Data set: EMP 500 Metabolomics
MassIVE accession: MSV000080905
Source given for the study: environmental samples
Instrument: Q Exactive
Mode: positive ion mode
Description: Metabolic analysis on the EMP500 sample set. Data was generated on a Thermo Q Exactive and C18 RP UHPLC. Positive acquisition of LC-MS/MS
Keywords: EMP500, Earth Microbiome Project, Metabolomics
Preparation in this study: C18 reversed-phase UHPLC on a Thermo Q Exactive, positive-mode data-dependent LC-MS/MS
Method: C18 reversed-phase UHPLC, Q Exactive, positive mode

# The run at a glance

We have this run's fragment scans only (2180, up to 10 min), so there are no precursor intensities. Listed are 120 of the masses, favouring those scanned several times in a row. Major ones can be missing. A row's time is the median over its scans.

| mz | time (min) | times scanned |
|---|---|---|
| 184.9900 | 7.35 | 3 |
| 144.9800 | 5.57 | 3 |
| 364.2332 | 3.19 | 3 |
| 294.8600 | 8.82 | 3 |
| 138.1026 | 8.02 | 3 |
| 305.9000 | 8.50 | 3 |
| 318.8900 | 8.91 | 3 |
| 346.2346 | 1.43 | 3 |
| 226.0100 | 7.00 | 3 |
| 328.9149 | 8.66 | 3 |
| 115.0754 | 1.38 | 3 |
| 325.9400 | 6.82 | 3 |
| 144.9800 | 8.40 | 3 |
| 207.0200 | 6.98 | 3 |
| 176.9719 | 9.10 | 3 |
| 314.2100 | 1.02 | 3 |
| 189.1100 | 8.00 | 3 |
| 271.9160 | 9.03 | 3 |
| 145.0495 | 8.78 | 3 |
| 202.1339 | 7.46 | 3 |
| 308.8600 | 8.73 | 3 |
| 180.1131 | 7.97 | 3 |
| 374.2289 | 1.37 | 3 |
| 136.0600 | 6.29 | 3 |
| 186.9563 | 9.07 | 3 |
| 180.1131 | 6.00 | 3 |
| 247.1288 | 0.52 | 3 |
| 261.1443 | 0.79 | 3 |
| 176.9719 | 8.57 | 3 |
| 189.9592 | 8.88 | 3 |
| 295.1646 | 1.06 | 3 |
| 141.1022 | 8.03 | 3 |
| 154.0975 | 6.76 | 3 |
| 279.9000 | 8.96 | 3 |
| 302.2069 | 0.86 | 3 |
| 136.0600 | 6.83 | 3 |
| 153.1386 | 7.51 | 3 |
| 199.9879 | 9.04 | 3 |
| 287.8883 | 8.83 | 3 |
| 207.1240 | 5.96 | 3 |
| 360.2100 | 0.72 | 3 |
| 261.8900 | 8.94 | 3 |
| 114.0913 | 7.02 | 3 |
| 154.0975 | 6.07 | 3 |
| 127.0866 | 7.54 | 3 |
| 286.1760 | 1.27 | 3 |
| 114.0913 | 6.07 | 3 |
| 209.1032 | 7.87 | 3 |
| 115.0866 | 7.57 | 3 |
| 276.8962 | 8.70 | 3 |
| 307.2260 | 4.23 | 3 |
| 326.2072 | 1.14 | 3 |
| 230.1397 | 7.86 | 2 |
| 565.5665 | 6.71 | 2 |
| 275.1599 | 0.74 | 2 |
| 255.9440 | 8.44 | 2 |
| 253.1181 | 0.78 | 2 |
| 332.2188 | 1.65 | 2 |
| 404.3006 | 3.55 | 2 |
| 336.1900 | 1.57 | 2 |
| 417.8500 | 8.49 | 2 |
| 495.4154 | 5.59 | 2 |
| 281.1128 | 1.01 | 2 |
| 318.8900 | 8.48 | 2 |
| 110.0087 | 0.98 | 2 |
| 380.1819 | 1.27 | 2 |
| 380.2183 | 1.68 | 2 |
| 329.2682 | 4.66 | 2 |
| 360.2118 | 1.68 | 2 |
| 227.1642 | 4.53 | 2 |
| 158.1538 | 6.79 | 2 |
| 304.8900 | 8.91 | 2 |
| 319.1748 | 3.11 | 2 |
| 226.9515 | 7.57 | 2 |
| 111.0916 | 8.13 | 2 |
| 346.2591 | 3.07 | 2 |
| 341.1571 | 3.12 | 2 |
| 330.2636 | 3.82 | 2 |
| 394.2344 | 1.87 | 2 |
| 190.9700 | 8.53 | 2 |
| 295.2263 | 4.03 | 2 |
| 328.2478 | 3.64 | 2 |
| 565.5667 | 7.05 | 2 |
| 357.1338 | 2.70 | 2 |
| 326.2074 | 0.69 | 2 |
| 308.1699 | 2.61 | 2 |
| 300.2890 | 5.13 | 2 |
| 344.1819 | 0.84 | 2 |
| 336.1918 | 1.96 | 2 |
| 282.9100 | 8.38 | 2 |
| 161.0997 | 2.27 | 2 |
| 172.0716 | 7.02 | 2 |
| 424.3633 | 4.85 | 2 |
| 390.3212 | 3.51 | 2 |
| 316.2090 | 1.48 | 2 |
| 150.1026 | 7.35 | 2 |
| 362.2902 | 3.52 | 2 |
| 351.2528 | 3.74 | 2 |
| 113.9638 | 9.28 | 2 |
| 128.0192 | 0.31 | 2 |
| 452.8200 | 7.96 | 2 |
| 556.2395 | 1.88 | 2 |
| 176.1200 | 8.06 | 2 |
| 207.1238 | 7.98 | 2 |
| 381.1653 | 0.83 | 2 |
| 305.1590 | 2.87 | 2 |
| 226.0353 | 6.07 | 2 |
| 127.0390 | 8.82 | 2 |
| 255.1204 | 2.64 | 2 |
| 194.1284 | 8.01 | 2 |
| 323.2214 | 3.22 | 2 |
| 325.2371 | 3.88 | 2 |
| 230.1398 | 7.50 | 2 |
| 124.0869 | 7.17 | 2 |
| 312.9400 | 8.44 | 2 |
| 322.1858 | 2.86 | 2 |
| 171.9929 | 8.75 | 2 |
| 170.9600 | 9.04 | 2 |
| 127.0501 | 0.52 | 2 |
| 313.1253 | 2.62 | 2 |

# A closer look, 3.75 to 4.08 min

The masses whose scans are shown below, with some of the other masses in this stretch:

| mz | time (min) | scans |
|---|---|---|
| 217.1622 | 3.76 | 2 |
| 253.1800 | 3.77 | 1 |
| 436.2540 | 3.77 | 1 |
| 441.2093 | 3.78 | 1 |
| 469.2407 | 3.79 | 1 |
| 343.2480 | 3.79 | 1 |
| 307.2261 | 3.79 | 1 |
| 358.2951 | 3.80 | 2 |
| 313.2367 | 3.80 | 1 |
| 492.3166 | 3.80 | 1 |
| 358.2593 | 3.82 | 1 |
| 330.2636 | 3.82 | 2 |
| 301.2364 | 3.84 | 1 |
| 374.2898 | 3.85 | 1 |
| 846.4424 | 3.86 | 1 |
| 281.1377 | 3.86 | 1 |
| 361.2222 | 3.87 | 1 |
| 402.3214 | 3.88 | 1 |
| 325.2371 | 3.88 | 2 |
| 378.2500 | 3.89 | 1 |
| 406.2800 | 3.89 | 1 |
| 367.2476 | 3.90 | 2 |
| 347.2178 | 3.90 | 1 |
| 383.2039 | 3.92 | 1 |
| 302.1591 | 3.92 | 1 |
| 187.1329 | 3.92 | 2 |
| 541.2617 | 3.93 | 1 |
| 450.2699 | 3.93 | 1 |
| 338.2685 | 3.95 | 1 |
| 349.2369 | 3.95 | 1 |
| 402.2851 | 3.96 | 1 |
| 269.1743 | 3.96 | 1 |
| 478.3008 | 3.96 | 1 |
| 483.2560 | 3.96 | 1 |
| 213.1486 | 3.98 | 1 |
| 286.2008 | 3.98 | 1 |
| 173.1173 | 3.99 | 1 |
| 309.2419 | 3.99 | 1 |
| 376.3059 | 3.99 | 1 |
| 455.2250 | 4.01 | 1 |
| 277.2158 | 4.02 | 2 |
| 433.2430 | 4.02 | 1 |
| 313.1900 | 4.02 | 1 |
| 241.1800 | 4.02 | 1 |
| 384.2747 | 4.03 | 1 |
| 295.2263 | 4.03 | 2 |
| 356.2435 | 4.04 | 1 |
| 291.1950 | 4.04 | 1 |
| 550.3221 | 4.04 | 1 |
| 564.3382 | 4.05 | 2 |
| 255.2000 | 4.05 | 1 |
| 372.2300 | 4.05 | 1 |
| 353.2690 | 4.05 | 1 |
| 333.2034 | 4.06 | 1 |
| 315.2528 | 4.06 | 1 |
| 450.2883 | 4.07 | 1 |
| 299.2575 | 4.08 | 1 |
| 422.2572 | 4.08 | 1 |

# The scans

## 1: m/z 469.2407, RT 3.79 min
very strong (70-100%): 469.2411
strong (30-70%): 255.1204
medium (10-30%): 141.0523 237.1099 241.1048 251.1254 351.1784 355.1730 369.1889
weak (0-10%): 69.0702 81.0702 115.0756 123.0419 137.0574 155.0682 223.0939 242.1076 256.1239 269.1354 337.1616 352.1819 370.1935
C22H38NaO9+; most likely C22H38O9 as [M+Na]+. No structure assigned. Confidence 0.97.
Annotated peaks: m/z 469.2411 C22H38NaO9+ (precursor); m/z 355.1730 C16H28NaO7+ (loss of C6H10O2); m/z 337.1616 C16H26NaO6+ (loss of C6H12O3); m/z 255.1204 C11H20NaO5+; m/z 251.1254 C12H20NaO4+; m/z 241.1048 C10H18NaO5+; m/z 237.1099 C11H18NaO4+; m/z 155.0682 C6H12NaO3+; m/z 141.0523 C5H10NaO3+; m/z 137.0574 C6H10NaO2+

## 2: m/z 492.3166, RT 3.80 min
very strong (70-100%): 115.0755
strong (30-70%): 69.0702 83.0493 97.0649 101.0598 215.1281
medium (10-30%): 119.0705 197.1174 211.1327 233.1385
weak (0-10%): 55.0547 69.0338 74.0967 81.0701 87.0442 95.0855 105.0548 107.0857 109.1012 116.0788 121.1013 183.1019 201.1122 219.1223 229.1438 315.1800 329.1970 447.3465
C24H46NO9+; most likely C24H42O9 as [M+NH4]+. No structure assigned. Confidence 0.94.
Annotated peaks: m/z 233.1385 C11H21O5+; m/z 229.1438 C12H21O4+; m/z 219.1223 C10H19O5+; m/z 215.1281 C11H19O4+; m/z 211.1327 C12H19O3+; m/z 201.1122 C10H17O4+; m/z 197.1174 C11H17O3+; m/z 183.1019 C10H15O3+; m/z 119.0705 C5H11O3+; m/z 115.0755 C6H11O2+; m/z 101.0598 C5H9O2+; m/z 97.0649 C6H9O+; m/z 83.0493 C5H7O+; m/z 69.0702 C5H9+; m/z 69.0338 C4H5O+; m/z 55.0547 C4H7+

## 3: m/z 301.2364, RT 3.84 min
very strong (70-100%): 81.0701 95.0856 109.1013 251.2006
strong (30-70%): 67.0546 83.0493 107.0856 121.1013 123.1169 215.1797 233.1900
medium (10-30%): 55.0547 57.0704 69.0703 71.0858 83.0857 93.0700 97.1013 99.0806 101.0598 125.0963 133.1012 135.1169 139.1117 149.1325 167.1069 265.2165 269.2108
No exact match. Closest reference: a known compound, O=C(O)CCCCCCCCCCC(=O)CCCCC(=O)O ([M+H]+ 315.2166), shifted by -13.9793 (+H2 -O). 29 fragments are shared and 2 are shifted. Likely C17H32O4, observed as [M+H]+. The formula is firmer than the structure.
Annotated peaks: m/z 265.2165 C17H29O2+ (loss of 2 H2O); m/z 251.2006 C16H27O2+; m/z 233.1900 C16H25O+; m/z 215.1797 C16H23+; m/z 149.1325 C11H17+; m/z 135.1169 C10H15+; m/z 133.1012 C10H13+; m/z 123.1169 C9H15+ (loss of C8H18O4); m/z 121.1013 C9H13+; m/z 109.1013 C8H13+ (loss of C9H20O4); m/z 107.0856 C8H11+; m/z 97.1013 C7H13+; m/z 95.0856 C7H11+; m/z 93.0700 C7H9+; m/z 83.0857 C6H11+; m/z 81.0701 C6H9+; m/z 71.0858 C5H11+; m/z 69.0703 C5H9+; m/z 67.0546 C5H7+; m/z 55.0547 C4H7+

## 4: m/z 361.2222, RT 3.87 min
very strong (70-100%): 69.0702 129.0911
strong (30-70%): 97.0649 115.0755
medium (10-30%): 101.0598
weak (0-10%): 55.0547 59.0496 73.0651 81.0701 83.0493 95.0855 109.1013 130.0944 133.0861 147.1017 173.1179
C18H33O7+; most likely C18H32O7 as [M+H]+. No structure assigned. Confidence 0.86.
Possible structures for C18H32O7 [M+H]+ (probability): 6-[6-(6-hydroxyhexanoyloxy)hexanoyloxy]hexanoic acid, O=C(O)CCCCCOC(=O)CCCCCOC(=O)CCCCCO (16%); CCCC(O)CC(=O)OC(CCC)CC(=O)OC(CCC)CC(=O)O (in silico) (5%); something else (79%)
Annotated peaks: m/z 147.1017 C7H15O3+; m/z 129.0911 C7H13O2+; m/z 115.0755 C6H11O2+; m/z 101.0598 C5H9O2+; m/z 97.0649 C6H9O+; m/z 83.0493 C5H7O+; m/z 73.0651 C4H9O+; m/z 69.0702 C5H9+; m/z 59.0496 C3H7O+; m/z 55.0547 C4H7+

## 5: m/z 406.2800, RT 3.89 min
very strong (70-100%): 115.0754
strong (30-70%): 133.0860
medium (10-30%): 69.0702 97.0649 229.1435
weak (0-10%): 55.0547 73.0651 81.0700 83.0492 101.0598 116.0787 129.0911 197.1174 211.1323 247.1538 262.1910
C20H40NO7+; most likely C20H36O7 as [M+NH4]+. No structure assigned. Confidence 0.96.
Annotated peaks: m/z 247.1538 C12H23O5+ (loss of C8H17NO2); m/z 229.1435 C12H21O4+ (loss of C8H19NO3); m/z 133.0860 C6H13O3+; m/z 129.0911 C7H13O2+; m/z 115.0754 C6H11O2+; m/z 101.0598 C5H9O2+; m/z 97.0649 C6H9O+; m/z 83.0492 C5H7O+; m/z 69.0702 C5H9+; m/z 55.0547 C4H7+

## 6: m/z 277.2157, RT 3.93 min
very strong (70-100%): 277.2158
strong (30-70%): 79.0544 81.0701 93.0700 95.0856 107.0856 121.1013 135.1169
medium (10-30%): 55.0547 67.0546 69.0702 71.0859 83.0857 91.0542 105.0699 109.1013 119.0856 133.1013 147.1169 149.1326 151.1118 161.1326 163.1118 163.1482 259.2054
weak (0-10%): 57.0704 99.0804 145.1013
Ion formula C18H29O2+; adduct and structure open. Confidence 1.00.
Annotated peaks: m/z 277.2158 C18H29O2+ (precursor); m/z 259.2054 C18H27O+ (loss of H2O); m/z 163.1482 C12H19+ (loss of C6H10O2); m/z 163.1118 C11H15O+ (loss of C7H14O); m/z 161.1326 C12H17+ (loss of C6H12O2); m/z 151.1118 C10H15O+ (loss of C8H14O); m/z 149.1326 C11H17+ (loss of C7H12O2); m/z 147.1169 C11H15+ (loss of C7H14O2); m/z 145.1013 C11H13+ (loss of C7H16O2); m/z 135.1169 C10H15+ (loss of C8H14O2); m/z 133.1013 C10H13+ (loss of C8H16O2); m/z 121.1013 C9H13+ (loss of C9H16O2); m/z 119.0856 C9H11+ (loss of C9H18O2); m/z 109.1013 C8H13+ (loss of C10H16O2); m/z 107.0856 C8H11+ (loss of C10H18O2); m/z 105.0699 C8H9+ (loss of C10H20O2); m/z 99.0804 C6H11O+ (loss of C12H18O); m/z 95.0856 C7H11+ (loss of C11H18O2); m/z 93.0700 C7H9+ (loss of C11H20O2); m/z 91.0542 C7H7+ (loss of C11H22O2); m/z 83.0857 C6H11+ (loss of C12H18O2); m/z 81.0701 C6H9+ (loss of C12H20O2); m/z 79.0544 C6H7+ (loss of C12H22O2); m/z 71.0859 C5H11+; m/z 69.0702 C5H9+; m/z 67.0546 C5H7+; m/z 57.0704 C4H9+; m/z 55.0547 C4H7+

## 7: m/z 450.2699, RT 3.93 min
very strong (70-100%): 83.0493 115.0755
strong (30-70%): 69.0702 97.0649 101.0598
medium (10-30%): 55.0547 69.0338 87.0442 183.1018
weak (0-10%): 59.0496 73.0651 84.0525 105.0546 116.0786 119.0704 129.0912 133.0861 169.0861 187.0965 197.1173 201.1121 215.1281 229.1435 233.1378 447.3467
C21H40NO9+; most likely C21H36O9 as [M+NH4]+. No structure assigned. Confidence 0.99.
Annotated peaks: m/z 229.1435 C12H21O4+; m/z 215.1281 C11H19O4+; m/z 201.1121 C10H17O4+; m/z 197.1173 C11H17O3+; m/z 187.0965 C9H15O4+; m/z 183.1018 C10H15O3+; m/z 169.0861 C9H13O3+; m/z 133.0861 C6H13O3+; m/z 129.0912 C7H13O2+; m/z 119.0704 C5H11O3+; m/z 115.0755 C6H11O2+; m/z 101.0598 C5H9O2+; m/z 97.0649 C6H9O+; m/z 87.0442 C4H7O2+; m/z 83.0493 C5H7O+; m/z 73.0651 C4H9O+; m/z 69.0702 C5H9+; m/z 69.0338 C4H5O+; m/z 59.0496 C3H7O+; m/z 55.0547 C4H7+

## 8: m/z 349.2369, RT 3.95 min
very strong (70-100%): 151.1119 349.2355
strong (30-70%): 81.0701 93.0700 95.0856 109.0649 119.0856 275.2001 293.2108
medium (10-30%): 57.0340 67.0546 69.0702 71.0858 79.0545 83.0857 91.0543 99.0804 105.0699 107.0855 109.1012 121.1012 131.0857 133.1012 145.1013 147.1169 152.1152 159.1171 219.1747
Ion formula C21H33O4+; adduct and structure open. Confidence 1.00.
Annotated peaks: m/z 349.2355 C21H33O4+ (precursor); m/z 293.2108 C18H29O3+ (loss of C3H4O); m/z 275.2001 C18H27O2+ (loss of C3H6O2); m/z 219.1747 C15H23O+ (loss of C6H10O3); m/z 159.1171 C12H15+ (loss of C9H18O4); m/z 151.1119 C10H15O+ (loss of C11H18O3); m/z 147.1169 C11H15+; m/z 145.1013 C11H13+; m/z 133.1012 C10H13+; m/z 131.0857 C10H11+; m/z 121.1012 C9H13+; m/z 119.0856 C9H11+; m/z 109.1012 C8H13+; m/z 109.0649 C7H9O+; m/z 107.0855 C8H11+; m/z 105.0699 C8H9+; m/z 99.0804 C6H11O+; m/z 95.0856 C7H11+; m/z 93.0700 C7H9+; m/z 91.0543 C7H7+; m/z 83.0857 C6H11+; m/z 81.0701 C6H9+; m/z 79.0545 C6H7+; m/z 71.0858 C5H11+; m/z 69.0702 C5H9+; m/z 67.0546 C5H7+; m/z 57.0340 C3H5O+

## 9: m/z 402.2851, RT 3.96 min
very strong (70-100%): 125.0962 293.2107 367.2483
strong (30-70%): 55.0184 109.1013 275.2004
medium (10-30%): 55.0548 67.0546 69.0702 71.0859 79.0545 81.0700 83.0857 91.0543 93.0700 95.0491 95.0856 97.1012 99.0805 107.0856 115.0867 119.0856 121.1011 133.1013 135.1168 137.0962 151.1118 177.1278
A weak lead: MG 18:3;O2, C21H36O6, [M+NH4]+. Confidence 0.50.
Annotated peaks: m/z 367.2483 C21H35O5+ (loss of H2O + NH3); m/z 293.2107 C18H29O3+; m/z 275.2004 C18H27O2+; m/z 177.1278 C12H17O+; m/z 151.1118 C10H15O+; m/z 137.0962 C9H13O+; m/z 135.1168 C10H15+; m/z 133.1013 C10H13+; m/z 125.0962 C8H13O+; m/z 121.1011 C9H13+; m/z 119.0856 C9H11+; m/z 109.1013 C8H13+; m/z 107.0856 C8H11+; m/z 99.0805 C6H11O+; m/z 97.1012 C7H13+; m/z 95.0856 C7H11+; m/z 95.0491 C6H7O+; m/z 93.0700 C7H9+; m/z 91.0543 C7H7+; m/z 83.0857 C6H11+; m/z 81.0700 C6H9+; m/z 79.0545 C6H7+; m/z 71.0859 C5H11+; m/z 69.0702 C5H9+; m/z 67.0546 C5H7+; m/z 55.0548 C4H7+; m/z 55.0184 C3H3O+

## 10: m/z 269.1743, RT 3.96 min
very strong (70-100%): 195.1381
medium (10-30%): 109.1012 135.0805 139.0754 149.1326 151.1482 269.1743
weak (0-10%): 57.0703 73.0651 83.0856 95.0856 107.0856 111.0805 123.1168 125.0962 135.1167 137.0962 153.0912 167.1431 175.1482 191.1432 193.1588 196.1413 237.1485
C15H25O4+; most likely C15H24O4 as [M+H]+. No structure assigned. Confidence 0.91.
Annotated peaks: m/z 269.1743 C15H25O4+ (precursor); m/z 237.1485 C14H21O3+ (loss of CH4O); m/z 195.1381 C12H19O2+ (loss of C3H6O2); m/z 193.1588 C13H21O+ (loss of C2H4O3); m/z 191.1432 C13H19O+ (loss of C2H6O3); m/z 175.1482 C13H19+ (loss of C2H6O4); m/z 167.1431 C11H19O+ (loss of C4H6O3); m/z 151.1482 C11H19+ (loss of C4H6O4); m/z 149.1326 C11H17+ (loss of C4H8O4); m/z 139.0754 C8H11O2+ (loss of C7H14O2); m/z 137.0962 C9H13O+ (loss of C6H12O3); m/z 135.0805 C9H11O+ (loss of C6H14O3); m/z 125.0962 C8H13O+ (loss of C7H12O3); m/z 109.1012 C8H13+ (loss of C7H12O4); m/z 107.0856 C8H11+ (loss of C7H14O4); m/z 95.0856 C7H11+ (loss of C8H14O4); m/z 73.0651 C4H9O+ (loss of C11H16O3); m/z 57.0703 C4H9+

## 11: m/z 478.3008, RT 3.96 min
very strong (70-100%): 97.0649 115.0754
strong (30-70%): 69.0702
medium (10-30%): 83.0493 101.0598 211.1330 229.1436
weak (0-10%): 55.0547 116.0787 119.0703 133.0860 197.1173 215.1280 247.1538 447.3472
C23H44NO9+; most likely C23H40O9 as [M+NH4]+. No structure assigned. Confidence 0.98.
Annotated peaks: m/z 229.1436 C12H21O4+; m/z 215.1280 C11H19O4+; m/z 211.1330 C12H19O3+; m/z 197.1173 C11H17O3+; m/z 115.0754 C6H11O2+; m/z 101.0598 C5H9O2+; m/z 97.0649 C6H9O+; m/z 83.0493 C5H7O+; m/z 69.0702 C5H9+

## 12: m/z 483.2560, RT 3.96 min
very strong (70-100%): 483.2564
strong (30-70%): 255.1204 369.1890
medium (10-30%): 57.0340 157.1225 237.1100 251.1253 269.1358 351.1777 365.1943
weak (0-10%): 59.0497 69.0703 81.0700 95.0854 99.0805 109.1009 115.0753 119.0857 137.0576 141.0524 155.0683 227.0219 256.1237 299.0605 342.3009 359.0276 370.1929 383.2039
Comes out with scan 11, and together they fit one molecule, C23H40O9, as [M+NH4]+ there and [M+Na]+ here. So this ion is probably C23H40NaO9+.
Annotated peaks: m/z 483.2564 C23H40NaO9+ (precursor); m/z 383.2039 C18H32NaO7+ (loss of C5H8O2); m/z 351.1777 C17H28NaO6+ (loss of C6H12O3); m/z 269.1358 C12H22NaO5+; m/z 255.1204 C11H20NaO5+; m/z 251.1253 C12H20NaO4+; m/z 237.1100 C11H18NaO4+; m/z 157.1225 C9H17O2+; m/z 155.0683 C6H12NaO3+; m/z 141.0524 C5H10NaO3+; m/z 137.0576 C6H10NaO2+; m/z 119.0857 C9H11+; m/z 115.0753 C6H11O2+; m/z 99.0805 C6H11O+; m/z 95.0854 C7H11+; m/z 81.0700 C6H9+; m/z 69.0703 C5H9+; m/z 59.0497 C3H7O+; m/z 57.0340 C3H5O+

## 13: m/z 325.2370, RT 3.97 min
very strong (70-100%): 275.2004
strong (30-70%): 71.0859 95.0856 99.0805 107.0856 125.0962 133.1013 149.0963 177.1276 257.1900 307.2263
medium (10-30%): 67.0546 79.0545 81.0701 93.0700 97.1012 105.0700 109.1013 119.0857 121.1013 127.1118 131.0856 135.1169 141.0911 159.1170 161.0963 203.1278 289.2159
C19H33O4+; most likely C19H32O4 as [M+H]+. No structure assigned. Confidence 0.78.
Annotated peaks: m/z 307.2263 C19H31O3+ (loss of H2O); m/z 289.2159 C19H29O2+ (loss of 2 H2O); m/z 275.2004 C18H27O2+; m/z 257.1900 C18H25O+; m/z 203.1278 C10H19O4+ (loss of C9H14); m/z 177.1276 C12H17O+ (loss of C7H16O3); m/z 161.0963 C11H13O+; m/z 159.1170 C12H15+; m/z 149.0963 C10H13O+ (loss of C9H20O3); m/z 141.0911 C8H13O2+ (loss of C11H20O2); m/z 135.1169 C10H15+ (loss of C9H18O4); m/z 133.1013 C10H13+ (loss of C9H20O4); m/z 131.0856 C10H11+; m/z 127.1118 C8H15O+ (loss of C11H18O3); m/z 125.0962 C8H13O+; m/z 121.1013 C9H13+; m/z 119.0857 C9H11+; m/z 109.1013 C8H13+; m/z 107.0856 C8H11+; m/z 105.0700 C8H9+; m/z 99.0805 C6H11O+; m/z 97.1012 C7H13+; m/z 95.0856 C7H11+; m/z 93.0700 C7H9+; m/z 81.0701 C6H9+; m/z 79.0545 C6H7+; m/z 71.0859 C5H11+; m/z 67.0546 C5H7+

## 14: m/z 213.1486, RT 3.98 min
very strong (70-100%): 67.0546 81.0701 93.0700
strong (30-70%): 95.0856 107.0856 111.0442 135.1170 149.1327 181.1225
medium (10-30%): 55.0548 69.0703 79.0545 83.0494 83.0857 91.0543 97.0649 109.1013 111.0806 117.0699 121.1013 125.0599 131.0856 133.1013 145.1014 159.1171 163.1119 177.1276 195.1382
Ion formula C12H21O3+; adduct and structure open. Confidence 1.00.
Annotated peaks: m/z 195.1382 C12H19O2+ (loss of H2O); m/z 181.1225 C11H17O2+ (loss of CH4O); m/z 177.1276 C12H17O+ (loss of 2 H2O); m/z 163.1119 C11H15O+; m/z 159.1171 C12H15+ (loss of 3 H2O); m/z 149.1327 C11H17+ (loss of CH2O2 + H2O); m/z 145.1014 C11H13+; m/z 135.1170 C10H15+ (loss of C2H6O3); m/z 133.1013 C10H13+; m/z 131.0856 C10H11+; m/z 125.0599 C7H9O2+ (loss of C5H12O); m/z 121.1013 C9H13+ (loss of C3H8O3); m/z 117.0699 C9H9+; m/z 111.0806 C7H11O+ (loss of C5H10O2); m/z 111.0442 C6H7O2+ (loss of C6H14O); m/z 109.1013 C8H13+ (loss of C4H8O3); m/z 107.0856 C8H11+ (loss of C4H10O3); m/z 97.0649 C6H9O+ (loss of C6H12O2); m/z 95.0856 C7H11+ (loss of C5H10O3); m/z 93.0700 C7H9+ (loss of C5H12O3); m/z 91.0543 C7H7+; m/z 83.0857 C6H11+ (loss of C6H10O3); m/z 83.0494 C5H7O+ (loss of C7H14O2); m/z 81.0701 C6H9+ (loss of C6H12O3); m/z 79.0545 C6H7+ (loss of C6H14O3); m/z 69.0703 C5H9+ (loss of C7H12O3); m/z 67.0546 C5H7+ (loss of C7H14O3); m/z 55.0548 C4H7+ (loss of C8H14O3)

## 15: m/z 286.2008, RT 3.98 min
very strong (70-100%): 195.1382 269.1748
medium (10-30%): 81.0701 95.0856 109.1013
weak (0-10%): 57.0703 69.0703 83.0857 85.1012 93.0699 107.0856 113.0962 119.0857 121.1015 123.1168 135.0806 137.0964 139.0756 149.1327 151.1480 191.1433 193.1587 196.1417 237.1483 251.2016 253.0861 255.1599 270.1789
Comes out with scan 10, and the two masses fit one molecule, C15H24O4, as [M+H]+ there and [M+NH4]+ here. The ion is then C15H28NO4+.
Annotated peaks: m/z 269.1748 C15H25O4+ (loss of NH3); m/z 255.1599 C14H23O4+ (loss of CH5N); m/z 237.1483 C14H21O3+; m/z 195.1382 C12H19O2+ (loss of C3H9NO2); m/z 193.1587 C13H21O+ (loss of C2H7NO3); m/z 191.1433 C13H19O+; m/z 151.1480 C11H19+ (loss of C4H9NO4); m/z 149.1327 C11H17+ (loss of C4H11NO4); m/z 139.0756 C8H11O2+ (loss of C7H17NO2); m/z 137.0964 C9H13O+ (loss of C6H15NO3); m/z 135.0806 C9H11O+; m/z 123.1168 C9H15+ (loss of C6H13NO4); m/z 121.1015 C9H13+ (loss of C6H15NO4); m/z 119.0857 C9H11+; m/z 113.0962 C7H13O+ (loss of C8H15NO3); m/z 109.1013 C8H13+ (loss of C7H15NO4); m/z 107.0856 C8H11+ (loss of C7H17NO4); m/z 95.0856 C7H11+ (loss of C8H17NO4); m/z 93.0699 C7H9+ (loss of C8H19NO4); m/z 85.1012 C6H13+; m/z 83.0857 C6H11+; m/z 81.0701 C6H9+; m/z 69.0703 C5H9+; m/z 57.0703 C4H9+

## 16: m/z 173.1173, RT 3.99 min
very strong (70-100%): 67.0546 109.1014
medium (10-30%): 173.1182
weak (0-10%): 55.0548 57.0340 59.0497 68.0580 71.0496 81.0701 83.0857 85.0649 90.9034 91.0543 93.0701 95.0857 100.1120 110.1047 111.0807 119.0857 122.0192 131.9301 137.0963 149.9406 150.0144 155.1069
Ion formula C9H17O3+; adduct and structure open. Confidence 1.00.
Annotated peaks: m/z 173.1182 C9H17O3+ (precursor); m/z 155.1069 C9H15O2+ (loss of H2O); m/z 119.0857 C9H11+ (loss of 3 H2O); m/z 109.1014 C8H13+ (loss of CH2O2 + H2O); m/z 95.0857 C7H11+ (loss of C2H6O3); m/z 83.0857 C6H11+ (loss of C3H6O3); m/z 81.0701 C6H9+ (loss of C3H8O3); m/z 67.0546 C5H7+ (loss of C4H10O3); m/z 59.0497 C3H7O+ (loss of C6H10O2); m/z 55.0548 C4H7+ (loss of C5H10O3)

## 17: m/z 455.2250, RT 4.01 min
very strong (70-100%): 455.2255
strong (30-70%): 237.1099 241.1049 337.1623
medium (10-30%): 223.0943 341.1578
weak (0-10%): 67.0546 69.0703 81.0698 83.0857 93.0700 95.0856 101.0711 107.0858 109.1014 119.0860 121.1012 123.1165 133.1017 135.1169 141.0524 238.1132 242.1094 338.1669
Appears at about the same time as scan 7, and the two masses fit one molecule, C21H36O9, as [M+NH4]+ there and [M+Na]+ here. So this ion is probably C21H36NaO9+.
Annotated peaks: m/z 455.2255 C21H36NaO9+ (precursor); m/z 337.1623 C16H26NaO6+ (loss of C5H10O3); m/z 241.1049 C10H18NaO5+; m/z 237.1099 C11H18NaO4+; m/z 223.0943 C10H16NaO4+; m/z 141.0524 C5H10NaO3+; m/z 121.1012 C9H13+; m/z 109.1014 C8H13+; m/z 107.0858 C8H11+; m/z 95.0856 C7H11+; m/z 93.0700 C7H9+; m/z 81.0698 C6H9+

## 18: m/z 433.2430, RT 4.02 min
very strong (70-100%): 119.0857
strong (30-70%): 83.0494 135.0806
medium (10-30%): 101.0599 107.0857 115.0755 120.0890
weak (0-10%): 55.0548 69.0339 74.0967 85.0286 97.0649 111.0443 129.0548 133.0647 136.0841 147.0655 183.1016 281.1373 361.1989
Ion formula C21H37O9+; adduct and structure open. Confidence 0.95.
Annotated peaks: m/z 135.0806 C9H11O+; m/z 119.0857 C9H11+; m/z 115.0755 C6H11O2+; m/z 107.0857 C8H11+; m/z 101.0599 C5H9O2+; m/z 83.0494 C5H7O+; m/z 69.0339 C4H5O+; m/z 55.0548 C4H7+

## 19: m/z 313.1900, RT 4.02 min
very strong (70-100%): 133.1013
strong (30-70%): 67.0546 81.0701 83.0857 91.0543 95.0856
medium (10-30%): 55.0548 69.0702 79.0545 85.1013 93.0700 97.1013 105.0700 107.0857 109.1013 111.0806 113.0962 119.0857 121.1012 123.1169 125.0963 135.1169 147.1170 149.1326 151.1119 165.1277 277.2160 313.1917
Ranked ion formulas (unconfirmed): C19H25N2O2+, score 0.34. Low-mass fragments fit 165.1277 C11H17O+, 149.1326 C11H17+, 147.1170 C11H15+, 135.1169 C10H15+, 133.1013 C10H13+, 123.1169 C9H15+, 121.1012 C9H13+, 119.0857 C9H11+, 109.1013 C8H13+, 107.0857 C8H11+, 105.0700 C8H9+, 97.1013 C7H13+, 95.0856 C7H11+, 93.0700 C7H9+, 91.0543 C7H7+, 85.1013 C6H13+, 83.0857 C6H11+, 81.0701 C6H9+, 79.0545 C6H7+, 69.0702 C5H9+, 67.0546 C5H7+, 55.0548 C4H7+. Possible markers: 91.0543 (benzyl or tropylium).

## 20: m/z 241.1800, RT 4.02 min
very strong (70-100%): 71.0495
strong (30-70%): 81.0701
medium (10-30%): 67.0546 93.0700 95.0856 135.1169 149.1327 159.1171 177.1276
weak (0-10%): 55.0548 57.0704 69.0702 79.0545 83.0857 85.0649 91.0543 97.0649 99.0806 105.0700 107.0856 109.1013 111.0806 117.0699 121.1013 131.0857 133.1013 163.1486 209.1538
Ion formula C14H25O3+; adduct and structure open. Confidence 0.99.
Annotated peaks: m/z 177.1276 C12H17O+; m/z 159.1171 C12H15+; m/z 149.1327 C11H17+ (loss of C3H8O3); m/z 135.1169 C10H15+ (loss of C4H10O3); m/z 131.0857 C10H11+; m/z 121.1013 C9H13+ (loss of C5H12O3); m/z 117.0699 C9H9+; m/z 107.0856 C8H11+ (loss of C6H14O3); m/z 97.0649 C6H9O+ (loss of C8H16O2); m/z 95.0856 C7H11+ (loss of C7H14O3); m/z 93.0700 C7H9+ (loss of C7H16O3); m/z 91.0543 C7H7+; m/z 85.0649 C5H9O+ (loss of C9H16O2); m/z 83.0857 C6H11+ (loss of C8H14O3); m/z 81.0701 C6H9+ (loss of C8H16O3); m/z 79.0545 C6H7+ (loss of C8H18O3); m/z 71.0495 C4H7O+ (loss of C10H18O2); m/z 69.0702 C5H9+ (loss of C9H16O3); m/z 67.0546 C5H7+ (loss of C9H18O3)

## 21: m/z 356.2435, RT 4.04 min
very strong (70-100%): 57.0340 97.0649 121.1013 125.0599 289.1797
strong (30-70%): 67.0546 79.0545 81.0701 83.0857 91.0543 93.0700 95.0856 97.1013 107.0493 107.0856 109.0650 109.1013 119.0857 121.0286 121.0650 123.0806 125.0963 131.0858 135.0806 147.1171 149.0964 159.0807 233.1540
C19H34NO5+; most likely C19H30O5 as [M+NH4]+. No structure assigned. Confidence 0.94.
Annotated peaks: m/z 289.1797 C18H25O3+; m/z 159.0807 C11H11O+; m/z 149.0964 C10H13O+; m/z 147.1171 C11H15+; m/z 135.0806 C9H11O+; m/z 131.0858 C10H11+; m/z 125.0963 C8H13O+; m/z 125.0599 C7H9O2+; m/z 123.0806 C8H11O+; m/z 121.1013 C9H13+; m/z 121.0650 C8H9O+; m/z 121.0286 C7H5O2+; m/z 119.0857 C9H11+; m/z 109.1013 C8H13+; m/z 109.0650 C7H9O+; m/z 107.0856 C8H11+; m/z 107.0493 C7H7O+; m/z 97.1013 C7H13+; m/z 97.0649 C6H9O+; m/z 95.0856 C7H11+; m/z 93.0700 C7H9+; m/z 91.0543 C7H7+; m/z 83.0857 C6H11+; m/z 81.0701 C6H9+; m/z 79.0545 C6H7+; m/z 67.0546 C5H7+; m/z 57.0340 C3H5O+

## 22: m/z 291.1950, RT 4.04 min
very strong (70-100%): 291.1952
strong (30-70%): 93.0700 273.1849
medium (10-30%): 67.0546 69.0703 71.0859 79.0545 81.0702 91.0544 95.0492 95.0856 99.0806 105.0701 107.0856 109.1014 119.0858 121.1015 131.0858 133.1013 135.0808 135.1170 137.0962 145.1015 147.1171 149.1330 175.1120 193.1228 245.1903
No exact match. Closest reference: FA 18:4 ([M+H]+ 277.2162), shifted by +13.9793 (+O -H2). (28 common, 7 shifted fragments) That gives C18H26O3 ([M+H]+). Probably CH2 oxidized to a carbonyl; the site is not known. The formula is firmer than the structure.
Annotated peaks: m/z 291.1952 C18H27O3+ (precursor); m/z 273.1849 C18H25O2+ (loss of H2O); m/z 193.1228 C12H17O2+ (loss of C6H10O); m/z 175.1120 C12H15O+ (loss of C6H12O2); m/z 149.1330 C11H17+ (loss of C7H10O3); m/z 147.1171 C11H15+ (loss of C7H12O3); m/z 145.1015 C11H13+ (loss of C7H14O3); m/z 137.0962 C9H13O+ (loss of C9H14O2); m/z 135.1170 C10H15+ (loss of C8H12O3); m/z 135.0808 C9H11O+ (loss of C9H16O2); m/z 133.1013 C10H13+ (loss of C8H14O3); m/z 131.0858 C10H11+ (loss of C8H16O3); m/z 121.1015 C9H13+ (loss of C9H14O3); m/z 119.0858 C9H11+ (loss of C9H16O3); m/z 109.1014 C8H13+ (loss of C10H14O3); m/z 107.0856 C8H11+ (loss of C10H16O3); m/z 105.0701 C8H9+ (loss of C10H18O3); m/z 99.0806 C6H11O+ (loss of C12H16O2); m/z 95.0856 C7H11+ (loss of C11H16O3); m/z 95.0492 C6H7O+ (loss of C12H20O2); m/z 93.0700 C7H9+ (loss of C11H18O3); m/z 91.0544 C7H7+; m/z 81.0702 C6H9+; m/z 79.0545 C6H7+; m/z 71.0859 C5H11+; m/z 69.0703 C5H9+; m/z 67.0546 C5H7+

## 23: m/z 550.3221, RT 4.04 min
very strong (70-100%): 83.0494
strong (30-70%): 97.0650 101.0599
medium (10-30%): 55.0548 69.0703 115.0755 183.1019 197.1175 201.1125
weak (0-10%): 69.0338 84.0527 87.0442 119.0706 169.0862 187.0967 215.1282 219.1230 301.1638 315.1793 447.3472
C26H48NO11+; most likely C26H44O11 as [M+NH4]+. No structure assigned. Confidence 0.97.
Annotated peaks: m/z 215.1282 C11H19O4+; m/z 201.1125 C10H17O4+; m/z 197.1175 C11H17O3+; m/z 183.1019 C10H15O3+; m/z 119.0706 C5H11O3+; m/z 115.0755 C6H11O2+; m/z 101.0599 C5H9O2+; m/z 97.0650 C6H9O+; m/z 83.0494 C5H7O+; m/z 69.0703 C5H9+; m/z 69.0338 C4H5O+; m/z 55.0548 C4H7+

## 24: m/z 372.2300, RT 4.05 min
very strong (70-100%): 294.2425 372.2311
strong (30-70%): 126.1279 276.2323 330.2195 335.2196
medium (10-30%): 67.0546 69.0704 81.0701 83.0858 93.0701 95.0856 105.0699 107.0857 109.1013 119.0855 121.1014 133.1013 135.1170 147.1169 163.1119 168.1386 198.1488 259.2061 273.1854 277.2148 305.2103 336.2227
Ion formula probably C16H35O9+. What was isolated is the M+1 isotope of that ion.

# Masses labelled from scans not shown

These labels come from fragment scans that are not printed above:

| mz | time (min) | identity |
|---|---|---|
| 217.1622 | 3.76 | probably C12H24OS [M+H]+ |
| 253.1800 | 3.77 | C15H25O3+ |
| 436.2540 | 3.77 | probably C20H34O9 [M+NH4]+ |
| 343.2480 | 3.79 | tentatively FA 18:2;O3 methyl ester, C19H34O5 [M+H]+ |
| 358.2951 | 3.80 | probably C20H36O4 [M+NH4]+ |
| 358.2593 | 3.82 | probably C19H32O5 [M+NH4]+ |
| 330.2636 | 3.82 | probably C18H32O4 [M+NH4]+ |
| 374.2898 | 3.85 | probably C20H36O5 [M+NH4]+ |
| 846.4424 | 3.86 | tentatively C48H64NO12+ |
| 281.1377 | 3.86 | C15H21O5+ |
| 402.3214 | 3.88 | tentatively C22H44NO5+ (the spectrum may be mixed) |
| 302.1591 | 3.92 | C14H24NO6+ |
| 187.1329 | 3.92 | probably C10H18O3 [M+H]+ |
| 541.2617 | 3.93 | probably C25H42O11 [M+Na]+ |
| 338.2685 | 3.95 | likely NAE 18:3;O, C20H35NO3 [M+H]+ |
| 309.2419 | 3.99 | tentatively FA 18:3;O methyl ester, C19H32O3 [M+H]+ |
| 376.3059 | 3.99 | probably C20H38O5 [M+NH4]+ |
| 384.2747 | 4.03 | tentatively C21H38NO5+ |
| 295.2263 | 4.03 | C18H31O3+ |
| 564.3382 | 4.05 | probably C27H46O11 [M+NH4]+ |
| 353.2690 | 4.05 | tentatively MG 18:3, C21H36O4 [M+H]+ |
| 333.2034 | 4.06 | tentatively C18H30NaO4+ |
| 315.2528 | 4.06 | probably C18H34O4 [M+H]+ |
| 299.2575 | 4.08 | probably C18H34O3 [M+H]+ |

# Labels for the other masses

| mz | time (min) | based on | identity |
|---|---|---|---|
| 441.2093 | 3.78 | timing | probably [M+Na]+ of the molecule that gives 436.2540 (C20H34O9) |
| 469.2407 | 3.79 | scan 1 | probably C22H38O9 [M+Na]+ |
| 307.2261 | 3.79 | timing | probably [M+H-2H2O]+ of the molecule that gives 343.2480 (tentatively FA 18:2;O3 methyl ester) |
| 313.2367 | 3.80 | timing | probably [M+H]+ of the molecule that gives 330.2636 (C18H32O4) |
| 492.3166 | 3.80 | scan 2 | probably C24H42O9 [M+NH4]+ |
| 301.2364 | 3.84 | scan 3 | probably C17H32O4 [M+H]+ |
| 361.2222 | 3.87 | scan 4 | probably C18H32O7 [M+H]+ |
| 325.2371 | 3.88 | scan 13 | probably C19H32O4 [M+H]+ |
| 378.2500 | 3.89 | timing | probably [M+NH4]+ of the molecule that gives 361.2222 (C18H32O7) |
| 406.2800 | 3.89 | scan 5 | probably C20H36O7 [M+NH4]+ |
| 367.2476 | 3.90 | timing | probably [M+H-H2O]+ of the molecule that gives 402.2851 (tentatively MG 18:3;O2) |
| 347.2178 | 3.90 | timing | probably [M+Na]+ of the molecule that gives 325.2371 (C19H32O4) |
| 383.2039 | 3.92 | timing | probably [M+Na]+ of the molecule that gives 361.2222 (C18H32O7) |
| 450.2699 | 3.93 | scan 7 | probably C21H36O9 [M+NH4]+ |
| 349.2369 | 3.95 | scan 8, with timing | probably [M+H-2H2O]+ of the molecule that gives 402.2851 (tentatively MG 18:3;O2) |
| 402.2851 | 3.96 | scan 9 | tentatively MG 18:3;O2, C21H36O6 [M+NH4]+ |
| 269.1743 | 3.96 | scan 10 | probably C15H24O4 [M+H]+ |
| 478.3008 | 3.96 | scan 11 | probably C23H40O9 [M+NH4]+ |
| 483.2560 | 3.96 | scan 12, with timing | probably [M+Na]+ of the molecule that gives 478.3008 (C23H40O9) |
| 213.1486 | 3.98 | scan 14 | C12H21O3+ |
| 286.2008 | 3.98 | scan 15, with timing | probably [M+NH4]+ of the molecule that gives 269.1743 (C15H24O4) |
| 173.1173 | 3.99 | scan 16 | C9H17O3+ |
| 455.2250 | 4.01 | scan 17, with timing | probably [M+Na]+ of the molecule that gives 450.2699 (C21H36O9) |
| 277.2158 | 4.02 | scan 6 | C18H29O2+ |
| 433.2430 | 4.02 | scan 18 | C21H37O9+ |
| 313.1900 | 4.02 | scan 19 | unlabelled |
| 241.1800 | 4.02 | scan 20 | C14H25O3+ |
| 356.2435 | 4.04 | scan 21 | probably C19H30O5 [M+NH4]+ |
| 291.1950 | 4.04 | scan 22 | probably C18H26O3 [M+H]+ |
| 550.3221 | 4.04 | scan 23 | probably C26H44O11 [M+NH4]+ |
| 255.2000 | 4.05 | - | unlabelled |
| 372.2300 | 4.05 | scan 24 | perhaps an isotope peak of C16H35O9+ |
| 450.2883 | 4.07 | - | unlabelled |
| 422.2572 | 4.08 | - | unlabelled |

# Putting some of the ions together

- At 3.77 min, 2 masses probably come from one molecule, C20H34O9: 436.2540 [M+NH4]+ and 441.2093 [M+Na]+.
- At 3.79 min, 2 masses probably come from one molecule, tentatively FA 18:2;O3 methyl ester (C19H34O5): 343.2480 [M+H]+ and 307.2261 [M+H-2H2O]+.
- At 3.82 min, 2 masses probably come from one molecule, C18H32O4: 330.2636 [M+NH4]+ and 313.2367 [M+H]+.
- At 3.87 min, 3 masses probably come from one molecule, C18H32O7: 361.2222 [M+H]+, 383.2039 [M+Na]+ and 378.2500 [M+NH4]+.
- At 3.88 min, 2 masses probably come from one molecule, C19H32O4: 325.2371 [M+H]+ and 347.2178 [M+Na]+.
- At 3.93 min, 2 masses probably come from one molecule, C21H36O9: 450.2699 [M+NH4]+ and 455.2250 [M+Na]+.
- At 3.96 min, 3 masses probably come from one molecule, tentatively MG 18:3;O2 (C21H36O6): 402.2851 [M+NH4]+, 367.2476 [M+H-H2O]+ and 349.2369 [M+H-2H2O]+.
- At 3.96 min, 2 masses probably come from one molecule, C15H24O4: 269.1743 [M+H]+ and 286.2008 [M+NH4]+.
- At 3.96 min, 2 masses probably come from one molecule, C23H40O9: 478.3008 [M+NH4]+ and 483.2560 [M+Na]+.